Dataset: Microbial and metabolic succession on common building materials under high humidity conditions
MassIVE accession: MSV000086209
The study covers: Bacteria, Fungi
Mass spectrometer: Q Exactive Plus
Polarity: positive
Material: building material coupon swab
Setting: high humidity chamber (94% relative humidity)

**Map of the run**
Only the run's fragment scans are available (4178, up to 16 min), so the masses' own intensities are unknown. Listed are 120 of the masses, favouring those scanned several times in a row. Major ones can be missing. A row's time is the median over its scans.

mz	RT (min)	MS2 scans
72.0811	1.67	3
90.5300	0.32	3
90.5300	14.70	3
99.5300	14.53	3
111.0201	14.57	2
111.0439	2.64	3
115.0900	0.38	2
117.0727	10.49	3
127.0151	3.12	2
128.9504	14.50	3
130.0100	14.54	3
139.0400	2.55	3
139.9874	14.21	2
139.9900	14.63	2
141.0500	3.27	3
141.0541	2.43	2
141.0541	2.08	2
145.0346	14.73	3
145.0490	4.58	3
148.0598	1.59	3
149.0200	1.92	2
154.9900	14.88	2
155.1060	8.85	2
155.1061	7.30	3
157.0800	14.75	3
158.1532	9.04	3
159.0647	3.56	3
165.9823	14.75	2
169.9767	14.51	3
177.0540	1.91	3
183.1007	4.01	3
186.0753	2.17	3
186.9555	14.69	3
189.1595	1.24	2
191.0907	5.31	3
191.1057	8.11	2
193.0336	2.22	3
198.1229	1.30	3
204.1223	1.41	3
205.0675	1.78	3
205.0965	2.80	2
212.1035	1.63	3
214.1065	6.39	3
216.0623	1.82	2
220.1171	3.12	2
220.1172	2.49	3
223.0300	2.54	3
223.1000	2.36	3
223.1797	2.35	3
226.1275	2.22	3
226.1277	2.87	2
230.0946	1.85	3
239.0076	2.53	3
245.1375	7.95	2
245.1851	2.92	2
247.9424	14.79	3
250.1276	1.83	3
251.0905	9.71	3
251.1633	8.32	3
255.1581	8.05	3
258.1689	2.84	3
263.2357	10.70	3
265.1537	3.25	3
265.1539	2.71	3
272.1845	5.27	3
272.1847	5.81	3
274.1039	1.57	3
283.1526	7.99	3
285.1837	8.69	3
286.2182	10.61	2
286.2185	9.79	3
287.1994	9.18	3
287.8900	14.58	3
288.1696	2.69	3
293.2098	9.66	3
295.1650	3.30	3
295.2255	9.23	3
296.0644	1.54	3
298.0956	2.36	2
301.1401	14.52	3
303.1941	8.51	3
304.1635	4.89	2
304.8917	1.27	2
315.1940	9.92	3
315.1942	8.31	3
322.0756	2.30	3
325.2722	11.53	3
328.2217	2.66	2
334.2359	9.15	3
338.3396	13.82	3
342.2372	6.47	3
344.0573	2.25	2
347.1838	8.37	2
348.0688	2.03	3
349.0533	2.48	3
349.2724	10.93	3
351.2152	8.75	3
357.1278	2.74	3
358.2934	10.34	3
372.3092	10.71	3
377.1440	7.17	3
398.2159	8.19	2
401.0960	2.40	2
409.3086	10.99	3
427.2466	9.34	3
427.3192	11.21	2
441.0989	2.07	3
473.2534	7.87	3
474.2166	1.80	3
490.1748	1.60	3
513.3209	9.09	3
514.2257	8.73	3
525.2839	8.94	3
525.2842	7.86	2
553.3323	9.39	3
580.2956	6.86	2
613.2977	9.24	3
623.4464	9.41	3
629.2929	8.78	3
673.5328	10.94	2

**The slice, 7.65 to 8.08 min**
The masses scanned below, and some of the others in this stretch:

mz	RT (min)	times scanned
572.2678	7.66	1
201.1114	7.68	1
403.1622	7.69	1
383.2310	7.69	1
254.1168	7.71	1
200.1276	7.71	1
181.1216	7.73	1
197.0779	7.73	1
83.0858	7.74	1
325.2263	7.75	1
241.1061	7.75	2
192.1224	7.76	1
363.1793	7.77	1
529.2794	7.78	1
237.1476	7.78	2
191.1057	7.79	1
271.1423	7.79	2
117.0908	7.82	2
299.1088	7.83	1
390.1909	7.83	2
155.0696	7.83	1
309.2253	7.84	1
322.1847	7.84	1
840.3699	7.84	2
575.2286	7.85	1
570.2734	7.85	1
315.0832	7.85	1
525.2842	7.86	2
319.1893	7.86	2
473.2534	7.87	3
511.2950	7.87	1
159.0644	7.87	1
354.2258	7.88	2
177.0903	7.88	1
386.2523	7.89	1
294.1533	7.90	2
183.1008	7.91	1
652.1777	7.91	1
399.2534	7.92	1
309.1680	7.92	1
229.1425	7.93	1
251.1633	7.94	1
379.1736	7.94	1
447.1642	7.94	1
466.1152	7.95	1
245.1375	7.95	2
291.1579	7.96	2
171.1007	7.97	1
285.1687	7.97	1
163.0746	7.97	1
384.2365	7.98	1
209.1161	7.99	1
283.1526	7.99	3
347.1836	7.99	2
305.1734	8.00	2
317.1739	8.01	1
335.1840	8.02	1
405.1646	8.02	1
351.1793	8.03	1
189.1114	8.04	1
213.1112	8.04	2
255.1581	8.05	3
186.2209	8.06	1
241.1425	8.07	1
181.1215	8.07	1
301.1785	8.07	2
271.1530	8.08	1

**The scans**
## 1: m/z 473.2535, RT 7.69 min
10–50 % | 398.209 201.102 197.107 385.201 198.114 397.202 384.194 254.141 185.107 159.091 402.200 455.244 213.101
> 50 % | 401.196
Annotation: Neutral losses: H2O to 455.244. Low-mass fragments fit 159.091 C10H11N2+. Possible markers: 159.091 (tryptophan immonium).

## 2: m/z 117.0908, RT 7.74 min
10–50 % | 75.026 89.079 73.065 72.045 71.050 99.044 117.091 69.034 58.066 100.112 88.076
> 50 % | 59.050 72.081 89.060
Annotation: Ion formula C6H13O2+; adduct and structure open.

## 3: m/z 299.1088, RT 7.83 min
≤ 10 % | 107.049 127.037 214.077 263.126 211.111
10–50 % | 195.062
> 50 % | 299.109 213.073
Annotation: [M+Na]+ of C12H20O7; best candidate, uncertain: 3R-[3R-(3R-Hydroxybutyryloxy)-butyryloxy)buteric acid, CC(O)CC(=O)OC(C)CC(=O)OC(C)CC(=O)O.
Ranked candidates for C12H20O7 [M+Na]+: 3R-[3R-(3R-Hydroxybutyryloxy)-butyryloxy)buteric acid, CC(O)CC(=O)OC(C)CC(=O)OC(C)CC(=O)O: 69% | not listed: 31%
Fragment ions: 107.049 C7H7O+ | 127.037 C4H8NaO3+ | 195.062 C8H12NaO4+ | 213.073 C8H14NaO5+ (loss of C4H6O2) | 299.109 C12H20NaO7+ precursor

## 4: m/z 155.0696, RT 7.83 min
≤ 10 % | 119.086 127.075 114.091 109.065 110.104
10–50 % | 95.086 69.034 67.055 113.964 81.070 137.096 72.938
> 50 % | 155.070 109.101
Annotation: C8H11O3+; most likely C8H10O3 as [M+H]+. No structure assigned.

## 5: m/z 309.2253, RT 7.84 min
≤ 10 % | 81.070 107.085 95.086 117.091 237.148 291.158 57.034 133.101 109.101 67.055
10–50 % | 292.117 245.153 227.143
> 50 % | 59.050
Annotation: Low-mass fragments fit 133.101 C10H13+, 117.091 C6H13O2+, 107.085 C8H11+, 95.086 C7H11+, 81.070 C6H9+, 59.050 C3H7O+, 57.034 C3H5O+.

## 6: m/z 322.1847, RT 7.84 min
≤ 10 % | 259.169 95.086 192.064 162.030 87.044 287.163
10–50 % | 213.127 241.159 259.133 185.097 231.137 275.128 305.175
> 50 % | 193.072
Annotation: Ion formula C14H28NO7+; adduct and structure open. A better scan would help confirm this.

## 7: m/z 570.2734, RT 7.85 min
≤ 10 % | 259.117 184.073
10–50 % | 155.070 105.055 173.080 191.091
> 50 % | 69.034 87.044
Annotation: Likely Triethyl citrate, CCOC(=O)CC(O)(CC(=O)OCC)C(=O)OCC (C12H20O7, [2M+NH4]+). Likely class: Carboxylic acids and derivatives. This ion alone may not settle the call.
Fragment ions: 69.034 C4H5O+ | 87.044 C4H7O2+ from *CC(=O)OCC | 105.055 C4H9O3+ | 155.070 C8H11O3+ | 173.080 C8H13O4+ | 191.091 C8H15O5+ from *C(O)(CC(=O)OCC)C(=O)OCC | 259.117 C12H19O6+ from *C(CC(=O)OCC)(CC(=O)OCC)C(=O)OCC

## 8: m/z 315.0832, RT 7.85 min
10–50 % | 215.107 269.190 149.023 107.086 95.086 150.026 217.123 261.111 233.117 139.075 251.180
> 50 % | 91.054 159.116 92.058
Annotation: Appears at about the same time as scan 3, and together they fit one molecule, C12H20O7, as [M+Na]+ there and [M+K]+ here. So this ion is probably C12H20KO7+.

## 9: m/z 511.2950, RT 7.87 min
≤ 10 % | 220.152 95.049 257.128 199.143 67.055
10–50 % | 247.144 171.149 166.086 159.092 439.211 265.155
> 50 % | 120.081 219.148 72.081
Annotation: Low-mass fragments fit 159.092 C10H11N2+, 120.081 C8H10N+, 95.049 C6H7O+, 72.081 C4H10N+. Possible markers: 159.092 (tryptophan immonium), 120.081 (phenylalanine immonium).

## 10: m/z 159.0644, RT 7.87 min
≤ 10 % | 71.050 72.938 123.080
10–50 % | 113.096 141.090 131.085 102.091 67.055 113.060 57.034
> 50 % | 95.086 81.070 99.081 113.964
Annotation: C7H11O4+; most likely C7H10O4 as [M+H]+. No structure assigned.

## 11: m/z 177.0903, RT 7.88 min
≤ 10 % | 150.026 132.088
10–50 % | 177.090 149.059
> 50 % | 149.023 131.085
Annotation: Ion formula C11H13O2+; adduct and structure open.

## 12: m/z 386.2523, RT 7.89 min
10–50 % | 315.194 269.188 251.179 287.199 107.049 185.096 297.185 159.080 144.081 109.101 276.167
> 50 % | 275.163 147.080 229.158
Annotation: C20H36NO6+; most likely C20H32O6 as [M+NH4]+. No structure assigned. A better scan would help confirm this.
Fragment ions: 107.049 C7H7O+ | 109.101 C8H13+ | 147.080 C10H11O+ | 159.080 C11H11O+ | 185.096 C13H13O+ | 251.179 C19H23+ | 275.163 C17H23O3+ | 297.185 C20H25O2+ | 315.194 C20H27O3+

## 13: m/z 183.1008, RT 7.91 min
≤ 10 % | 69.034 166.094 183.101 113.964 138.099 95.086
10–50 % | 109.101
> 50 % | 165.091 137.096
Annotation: C10H15O3+; most likely C10H14O3 as [M+H]+. No structure assigned.
Fragment ions: 69.034 C4H5O+ | 109.101 C8H13+ (loss of C2H2O3) | 137.096 C9H13O+ (loss of CH2O2) | 165.091 C10H13O2+ (loss of H2O) | 183.101 C10H15O3+ precursor

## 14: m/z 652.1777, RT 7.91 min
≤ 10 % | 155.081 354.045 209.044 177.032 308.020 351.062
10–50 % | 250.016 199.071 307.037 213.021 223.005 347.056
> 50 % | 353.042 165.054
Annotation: Best ion formula, uncertain: C28H34N3O13S+.
Fragment ions: 155.081 C7H11N2O2+ | 165.054 C9H9O3+ | 177.032 C5H9N2O3S+ | 199.071 C8H11N2O4+ | 209.044 C10H9O5+ | 213.021 C9H9O4S+ | 351.062 C18H11N2O6+

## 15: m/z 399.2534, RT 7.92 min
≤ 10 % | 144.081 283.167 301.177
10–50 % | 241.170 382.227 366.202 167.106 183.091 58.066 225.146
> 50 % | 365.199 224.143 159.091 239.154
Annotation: C26H31N4+; most likely C26H30N4 as [M+H]+. No structure assigned.
Ranked candidates for C26H30N4 [M+H]+: Communesin K, CC(C)=CC1c2cccc3c2C24CCN1C1NCCC12c1ccccc1NC4N3C: 41% | c1ccc2c3c([nH]c2c1)C(CCCCC1NCCc2c1[nH]c1ccccc21)NCC3: 11% | CC1(C)CC23c4ccccc4NC2N2C(c4[nH]c5ccccc5c4CC2(C)C)C3N1: 3% | not listed: 45%
Fragment ions: 58.066 C3H8N+ | 144.081 C10H10N+ | 159.091 C10H11N2+ | 183.091 C12H11N2+ | 224.143 C16H18N+ | 239.154 C16H19N2+ | 241.170 C16H21N2+ | 382.227 C26H28N3+ (loss of NH3)

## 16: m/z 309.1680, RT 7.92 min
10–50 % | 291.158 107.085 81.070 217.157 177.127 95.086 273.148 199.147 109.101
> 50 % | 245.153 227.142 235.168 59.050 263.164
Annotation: C17H25O5+; most likely C17H24O5 as [M+H]+. No structure assigned.
Fragment ions: 59.050 C3H7O+ | 81.070 C6H9+ | 95.086 C7H11+ | 107.085 C8H11+ | 109.101 C8H13+ | 177.127 C12H17O+ | 199.147 C15H19+ | 227.142 C16H19O+ | 235.168 C15H23O2+ (loss of C2H2O3) | 245.153 C16H21O2+ (loss of CH2O2 + H2O) | 263.164 C16H23O3+ (loss of CH2O2) | 273.148 C17H21O3+ (loss of 2 H2O) | 291.158 C17H23O4+ (loss of H2O)

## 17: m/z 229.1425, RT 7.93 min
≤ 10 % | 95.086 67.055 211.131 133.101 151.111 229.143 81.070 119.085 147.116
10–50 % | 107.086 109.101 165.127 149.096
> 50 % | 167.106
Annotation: C12H21O4+; most likely C12H20O4 as [M+H]+. No structure assigned.
Fragment ions: 67.055 C5H7+ | 81.070 C6H9+ | 95.086 C7H11+ | 107.086 C8H11+ | 109.101 C8H13+ | 119.085 C9H11+ | 133.101 C10H13+ | 147.116 C11H15+ | 149.096 C10H13O+ | 151.111 C10H15O+ (loss of C2H6O3) | 165.127 C11H17O+ (loss of CH2O2 + H2O) | 167.106 C10H15O2+ (loss of C2H6O2) | 229.143 C12H21O4+ precursor

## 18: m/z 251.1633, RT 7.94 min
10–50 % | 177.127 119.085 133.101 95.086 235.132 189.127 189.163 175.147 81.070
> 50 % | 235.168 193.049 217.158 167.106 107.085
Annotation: C15H23O3+; most likely C15H22O3 as [M+H]+. No structure assigned.
Fragment ions: 81.070 C6H9+ | 95.086 C7H11+ | 107.085 C8H11+ | 119.085 C9H11+ | 133.101 C10H13+ | 167.106 C10H15O2+ (loss of C5H8O) | 175.147 C13H19+ (loss of C2H4O3) | 177.127 C12H17O+ (loss of C3H6O2) | 189.127 C13H17O+ (loss of C2H6O2) | 189.163 C14H21+ (loss of CH2O3) | 235.132 C14H19O3+ (loss of CH4)

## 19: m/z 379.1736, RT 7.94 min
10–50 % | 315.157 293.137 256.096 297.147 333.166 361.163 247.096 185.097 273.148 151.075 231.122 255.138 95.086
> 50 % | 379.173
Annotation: C20H27O7+; most likely C20H26O7 as [M+H]+. No structure assigned.
Ranked candidates for C20H26O7 [M+H]+: Chaparrinone, CC1=CC(=O)C(O)C2(C)C1CC1OC(=O)CC3C(C)C(O)C4(O)OCC13C42: 21% | C=C(C)C1(O)OC2CC3(C)OC(=CC3=O)C(C)C(OC)C3OC(=O)C1(C)C23: 8% | CC1(O)C(=O)C23CC1CCC2C12C(CC4OC1OC(O)C2C4(C)C)OC3=O: 3% | not listed: 68%
Fragment ions: 95.086 C7H11+ | 151.075 C9H11O2+ | 231.122 C11H19O5+ | 247.096 C14H15O4+ | 255.138 C17H19O2+ | 273.148 C17H21O3+ | 293.137 C16H21O5+ (loss of C4H6O2) | 315.157 C19H23O4+ (loss of CH2O2 + H2O) | 361.163 C20H25O6+ (loss of H2O) | 379.173 C20H27O7+ precursor

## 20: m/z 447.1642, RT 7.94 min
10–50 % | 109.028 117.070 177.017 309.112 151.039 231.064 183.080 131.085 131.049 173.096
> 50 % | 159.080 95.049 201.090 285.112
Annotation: C23H27O9+; most likely C23H26O9 as [M+H]+. No structure assigned.
Fragment ions: 95.049 C6H7O+ | 109.028 C6H5O2+ | 117.070 C9H9+ | 131.049 C9H7O+ | 131.085 C10H11+ | 151.039 C8H7O3+ | 159.080 C11H11O+ | 173.096 C12H13O+ | 177.017 C9H5O4+ | 183.080 C13H11O+ | 201.090 C13H13O2+ | 231.064 C13H11O4+ | 285.112 C17H17O4+ | 309.112 C19H17O4+

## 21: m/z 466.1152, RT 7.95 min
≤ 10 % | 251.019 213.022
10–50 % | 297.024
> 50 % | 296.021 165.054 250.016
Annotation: C21H24NO9S+; most likely C21H23NO9S as [M+H]+. No structure assigned.
Fragment ions: 165.054 C9H9O3+ | 213.022 C9H9O4S+ | 250.016 C11H8NO4S+ | 296.021 C12H10NO6S+

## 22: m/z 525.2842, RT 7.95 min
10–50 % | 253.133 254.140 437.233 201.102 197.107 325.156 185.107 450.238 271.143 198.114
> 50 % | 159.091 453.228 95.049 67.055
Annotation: Best ion formula, uncertain: C32H37N4O3+.
Fragment ions: 67.055 C5H7+ | 95.049 C6H7O+ | 159.091 C10H11N2+ | 185.107 C12H13N2+ | 197.107 C13H13N2+ | 198.114 C13H14N2+• | 201.102 C12H13N2O+ | 253.133 C16H17N2O+ | 271.143 C16H19N2O2+ | 325.156 C19H21N2O3+ | 437.233 C28H29N4O+ (loss of C4H8O2) | 453.228 C28H29N4O2+ (loss of C4H8O)

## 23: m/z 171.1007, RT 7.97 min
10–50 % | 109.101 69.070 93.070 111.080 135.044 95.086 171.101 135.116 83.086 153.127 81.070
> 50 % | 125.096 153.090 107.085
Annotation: C9H15O3+; most likely C9H14O3 as [M+H]+. No structure assigned.
Fragment ions: 69.070 C5H9+ | 81.070 C6H9+ (loss of C3H6O3) | 83.086 C6H11+ (loss of C3H4O3) | 93.070 C7H9+ (loss of C2H6O3) | 95.086 C7H11+ (loss of C2H4O3) | 107.085 C8H11+ (loss of CH2O2 + H2O) | 109.101 C8H13+ (loss of CH2O3) | 111.080 C7H11O+ (loss of C2H4O2) | 125.096 C8H13O+ (loss of CH2O2) | 153.090 C9H13O2+ (loss of H2O) | 171.101 C9H15O3+ precursor

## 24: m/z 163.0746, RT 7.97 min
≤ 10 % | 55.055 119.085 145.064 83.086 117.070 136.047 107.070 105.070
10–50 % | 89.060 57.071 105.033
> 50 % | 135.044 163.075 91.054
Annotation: Ion formula C10H11O2+; adduct and structure open.
Fragment ions: 55.055 C4H7+ | 91.054 C7H7+ (loss of C3H4O2) | 105.033 C7H5O+ (loss of C3H6O) | 105.070 C8H9+ (loss of C2H2O2) | 117.070 C9H9+ (loss of CH2O2) | 119.085 C9H11+ (loss of CO2) | 135.044 C8H7O2+ (loss of C2H4) | 145.064 C10H9O+ (loss of H2O) | 163.075 C10H11O2+ precursor

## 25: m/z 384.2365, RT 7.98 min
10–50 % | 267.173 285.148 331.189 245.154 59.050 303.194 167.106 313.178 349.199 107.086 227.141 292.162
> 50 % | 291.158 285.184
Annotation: C20H34NO6+; most likely C20H30O6 as [M+NH4]+. No structure assigned.
Fragment ions: 59.050 C3H7O+ | 107.086 C8H11+ | 167.106 C10H15O2+ | 267.173 C19H23O+ | 285.148 C18H21O3+ | 285.184 C19H25O2+ | 291.158 C17H23O4+ | 303.194 C19H27O3+ | 313.178 C20H25O3+ | 331.189 C20H27O4+ (loss of 2 H2O + NH3)

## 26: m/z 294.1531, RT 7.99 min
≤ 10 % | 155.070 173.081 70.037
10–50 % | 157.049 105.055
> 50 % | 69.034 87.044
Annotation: C12H24NO7+; most likely C12H20O7 as [M+NH4]+. No structure assigned.
Ranked candidates for C12H20O7 [M+NH4]+: 3R-[3R-(3R-Hydroxybutyryloxy)-butyryloxy)buteric acid, CC(O)CC(=O)OC(C)CC(=O)OC(C)CC(=O)O: 36% | 2-[3-(4-hydroxybutanoyloxy)butanoyloxy]butanoic acid, CCC(OC(=O)CC(C)OC(=O)CCCO)C(=O)O: 11% | CCOC(=O)COC(=O)CC(C)OC(=O)CC(C)O: 4% | not listed: 49%
Fragment ions: 69.034 C4H5O+ | 87.044 C4H7O2+ | 105.055 C4H9O3+ | 155.070 C8H11O3+ | 157.049 C7H9O4+ | 173.081 C8H13O4+

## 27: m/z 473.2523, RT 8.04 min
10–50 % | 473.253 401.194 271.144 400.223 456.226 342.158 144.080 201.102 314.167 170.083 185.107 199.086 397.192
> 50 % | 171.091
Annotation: Best ion formula, uncertain: C28H33N4O3+.
Fragment ions: 144.080 C10H10N+ | 170.083 C11H10N2+• | 171.091 C11H11N2+ | 185.107 C12H13N2+ | 199.086 C12H11N2O+ | 201.102 C12H13N2O+ | 271.144 C16H19N2O2+ | 314.167 C23H22O+• | 342.158 C22H20N3O+ | 397.192 C26H25N2O2+ (loss of C2H8N2O) | 456.226 C28H30N3O3+ (loss of NH3) | 473.253 C28H33N4O3+ precursor

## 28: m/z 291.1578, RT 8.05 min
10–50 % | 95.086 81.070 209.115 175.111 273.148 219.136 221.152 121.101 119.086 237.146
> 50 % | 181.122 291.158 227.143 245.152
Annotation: Comes out with scan 16, and together they fit one molecule, C17H24O5, as [M+H]+ there and [M+H-H2O]+ here. The ion is then C17H23O4+.
Fragment ions: 81.070 C6H9+ | 95.086 C7H11+ | 119.086 C9H11+ | 121.101 C9H13+ | 175.111 C12H15O+ | 181.122 C11H17O2+ | 221.152 C14H21O2+ (loss of C3H2O2) | 227.143 C16H19O+ (loss of CH2O2 + H2O) | 245.152 C16H21O2+ (loss of CH2O2) | 273.148 C17H21O3+ (loss of H2O) | 291.158 C17H23O4+ precursor

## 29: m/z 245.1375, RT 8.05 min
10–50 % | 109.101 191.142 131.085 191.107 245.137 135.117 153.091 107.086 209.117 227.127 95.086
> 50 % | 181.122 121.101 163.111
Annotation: C12H21O5+; most likely C12H20O5 as [M+H]+. No structure assigned.
Fragment ions: 95.086 C7H11+ | 107.086 C8H11+ | 109.101 C8H13+ | 121.101 C9H13+ | 131.085 C10H11+ | 135.117 C10H15+ | 153.091 C9H13O2+ (loss of C3H8O3) | 163.111 C11H15O+ | 181.122 C11H17O2+ (loss of CH2O2 + H2O) | 191.107 C12H15O2+ (loss of 3 H2O) | 209.117 C12H17O3+ (loss of 2 H2O) | 227.127 C12H19O4+ (loss of H2O) | 245.137 C12H21O5+ precursor

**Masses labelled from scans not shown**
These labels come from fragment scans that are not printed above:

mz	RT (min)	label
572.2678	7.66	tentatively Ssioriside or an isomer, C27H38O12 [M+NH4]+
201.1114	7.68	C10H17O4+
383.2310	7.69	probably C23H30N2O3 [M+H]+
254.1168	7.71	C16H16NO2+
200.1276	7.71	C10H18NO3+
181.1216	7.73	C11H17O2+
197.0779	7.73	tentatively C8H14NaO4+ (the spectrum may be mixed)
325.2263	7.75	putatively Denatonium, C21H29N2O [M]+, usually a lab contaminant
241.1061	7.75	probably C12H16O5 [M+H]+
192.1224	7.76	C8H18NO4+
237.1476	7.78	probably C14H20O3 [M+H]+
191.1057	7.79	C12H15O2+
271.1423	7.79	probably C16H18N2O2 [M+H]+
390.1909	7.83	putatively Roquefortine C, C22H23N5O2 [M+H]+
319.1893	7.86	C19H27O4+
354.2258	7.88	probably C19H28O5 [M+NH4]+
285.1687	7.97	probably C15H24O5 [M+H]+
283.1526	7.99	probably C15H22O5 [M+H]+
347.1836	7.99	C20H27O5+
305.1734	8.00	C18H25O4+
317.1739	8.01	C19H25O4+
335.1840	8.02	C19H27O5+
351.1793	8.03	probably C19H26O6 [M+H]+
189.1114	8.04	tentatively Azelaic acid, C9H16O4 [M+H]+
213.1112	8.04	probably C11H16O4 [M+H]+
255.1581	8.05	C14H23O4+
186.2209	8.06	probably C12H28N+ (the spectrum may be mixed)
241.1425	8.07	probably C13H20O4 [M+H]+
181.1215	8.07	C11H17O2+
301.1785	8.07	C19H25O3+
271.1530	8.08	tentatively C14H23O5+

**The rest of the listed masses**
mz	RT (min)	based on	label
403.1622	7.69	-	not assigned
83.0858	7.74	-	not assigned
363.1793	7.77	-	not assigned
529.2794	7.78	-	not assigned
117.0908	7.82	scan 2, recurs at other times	probably C6H13O2+ (perhaps background, or a peak's tail)
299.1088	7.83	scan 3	tentatively 3R-[3R-(3R-Hydroxybutyryloxy)-butyryloxy)buteric acid, C12H20O7 [M+Na]+
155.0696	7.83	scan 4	probably C8H10O3 [M+H]+
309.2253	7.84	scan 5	not assigned
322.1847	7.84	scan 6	probably C14H28NO7+
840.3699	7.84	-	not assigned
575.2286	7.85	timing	probably [2M+Na]+ of the molecule that gives 570.2734 (likely Triethyl citrate), usually a lab contaminant
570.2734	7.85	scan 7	likely Triethyl citrate, C12H20O7 [2M+NH4]+, usually a lab contaminant
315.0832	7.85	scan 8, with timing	probably [M+K]+ of the molecule that gives 299.1088 (C12H20O7)
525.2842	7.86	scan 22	tentatively C32H37N4O3+
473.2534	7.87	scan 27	tentatively C28H33N4O3+
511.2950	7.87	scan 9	not assigned
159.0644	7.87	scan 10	probably C7H10O4 [M+H]+
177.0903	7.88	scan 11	probably C11H13O2+
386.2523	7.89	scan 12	probably C20H32O6 [M+NH4]+
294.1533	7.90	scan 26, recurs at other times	probably C12H20O7 [M+NH4]+ (perhaps background, or a peak's tail)
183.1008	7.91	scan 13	probably C10H14O3 [M+H]+
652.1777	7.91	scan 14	tentatively C28H34N3O13S+
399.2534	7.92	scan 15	probably C26H30N4 [M+H]+
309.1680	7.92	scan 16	probably C17H24O5 [M+H]+
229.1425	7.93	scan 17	probably C12H20O4 [M+H]+
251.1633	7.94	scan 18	probably C15H22O3 [M+H]+
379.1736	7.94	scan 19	probably C20H26O7 [M+H]+
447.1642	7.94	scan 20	probably C23H26O9 [M+H]+
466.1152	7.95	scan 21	probably C21H23NO9S [M+H]+
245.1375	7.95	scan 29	probably C12H20O5 [M+H]+
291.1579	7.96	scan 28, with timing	probably [M+H-H2O]+ of the molecule that gives 309.1680 (C17H24O5)
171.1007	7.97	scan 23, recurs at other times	probably C9H14O3 [M+H]+ (perhaps background, or a peak's tail)
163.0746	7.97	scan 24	C10H11O2+
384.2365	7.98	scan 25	probably C20H30O6 [M+NH4]+
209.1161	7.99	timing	probably [M+H-2H2O]+ of the molecule that gives 245.1375 (C12H20O5)
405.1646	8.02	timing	probably [M+K]+ of the molecule that gives 384.2365 (C20H30O6)

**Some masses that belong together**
- At 7.83 min, 2 masses probably come from one molecule, tentatively 3R-[3R-(3R-Hydroxybutyryloxy)-butyryloxy)buteric acid (C12H20O7): 299.1088 [M+Na]+ and 315.0832 [M+K]+.
- At 7.85 min, 2 masses probably come from one molecule, likely Triethyl citrate (C12H20O7), usually a lab contaminant: 570.2734 [2M+NH4]+ and 575.2286 [2M+Na]+.
- At 7.92 min, 2 masses probably come from one molecule, C17H24O5: 309.1680 [M+H]+ and 291.1579 [M+H-H2O]+.
- At 7.95 min, 2 masses probably come from one molecule, C12H20O5: 245.1375 [M+H]+ and 209.1161 [M+H-2H2O]+.
- At 7.98 min, 2 masses probably come from one molecule, C20H30O6: 384.2365 [M+NH4]+ and 405.1646 [M+K]+.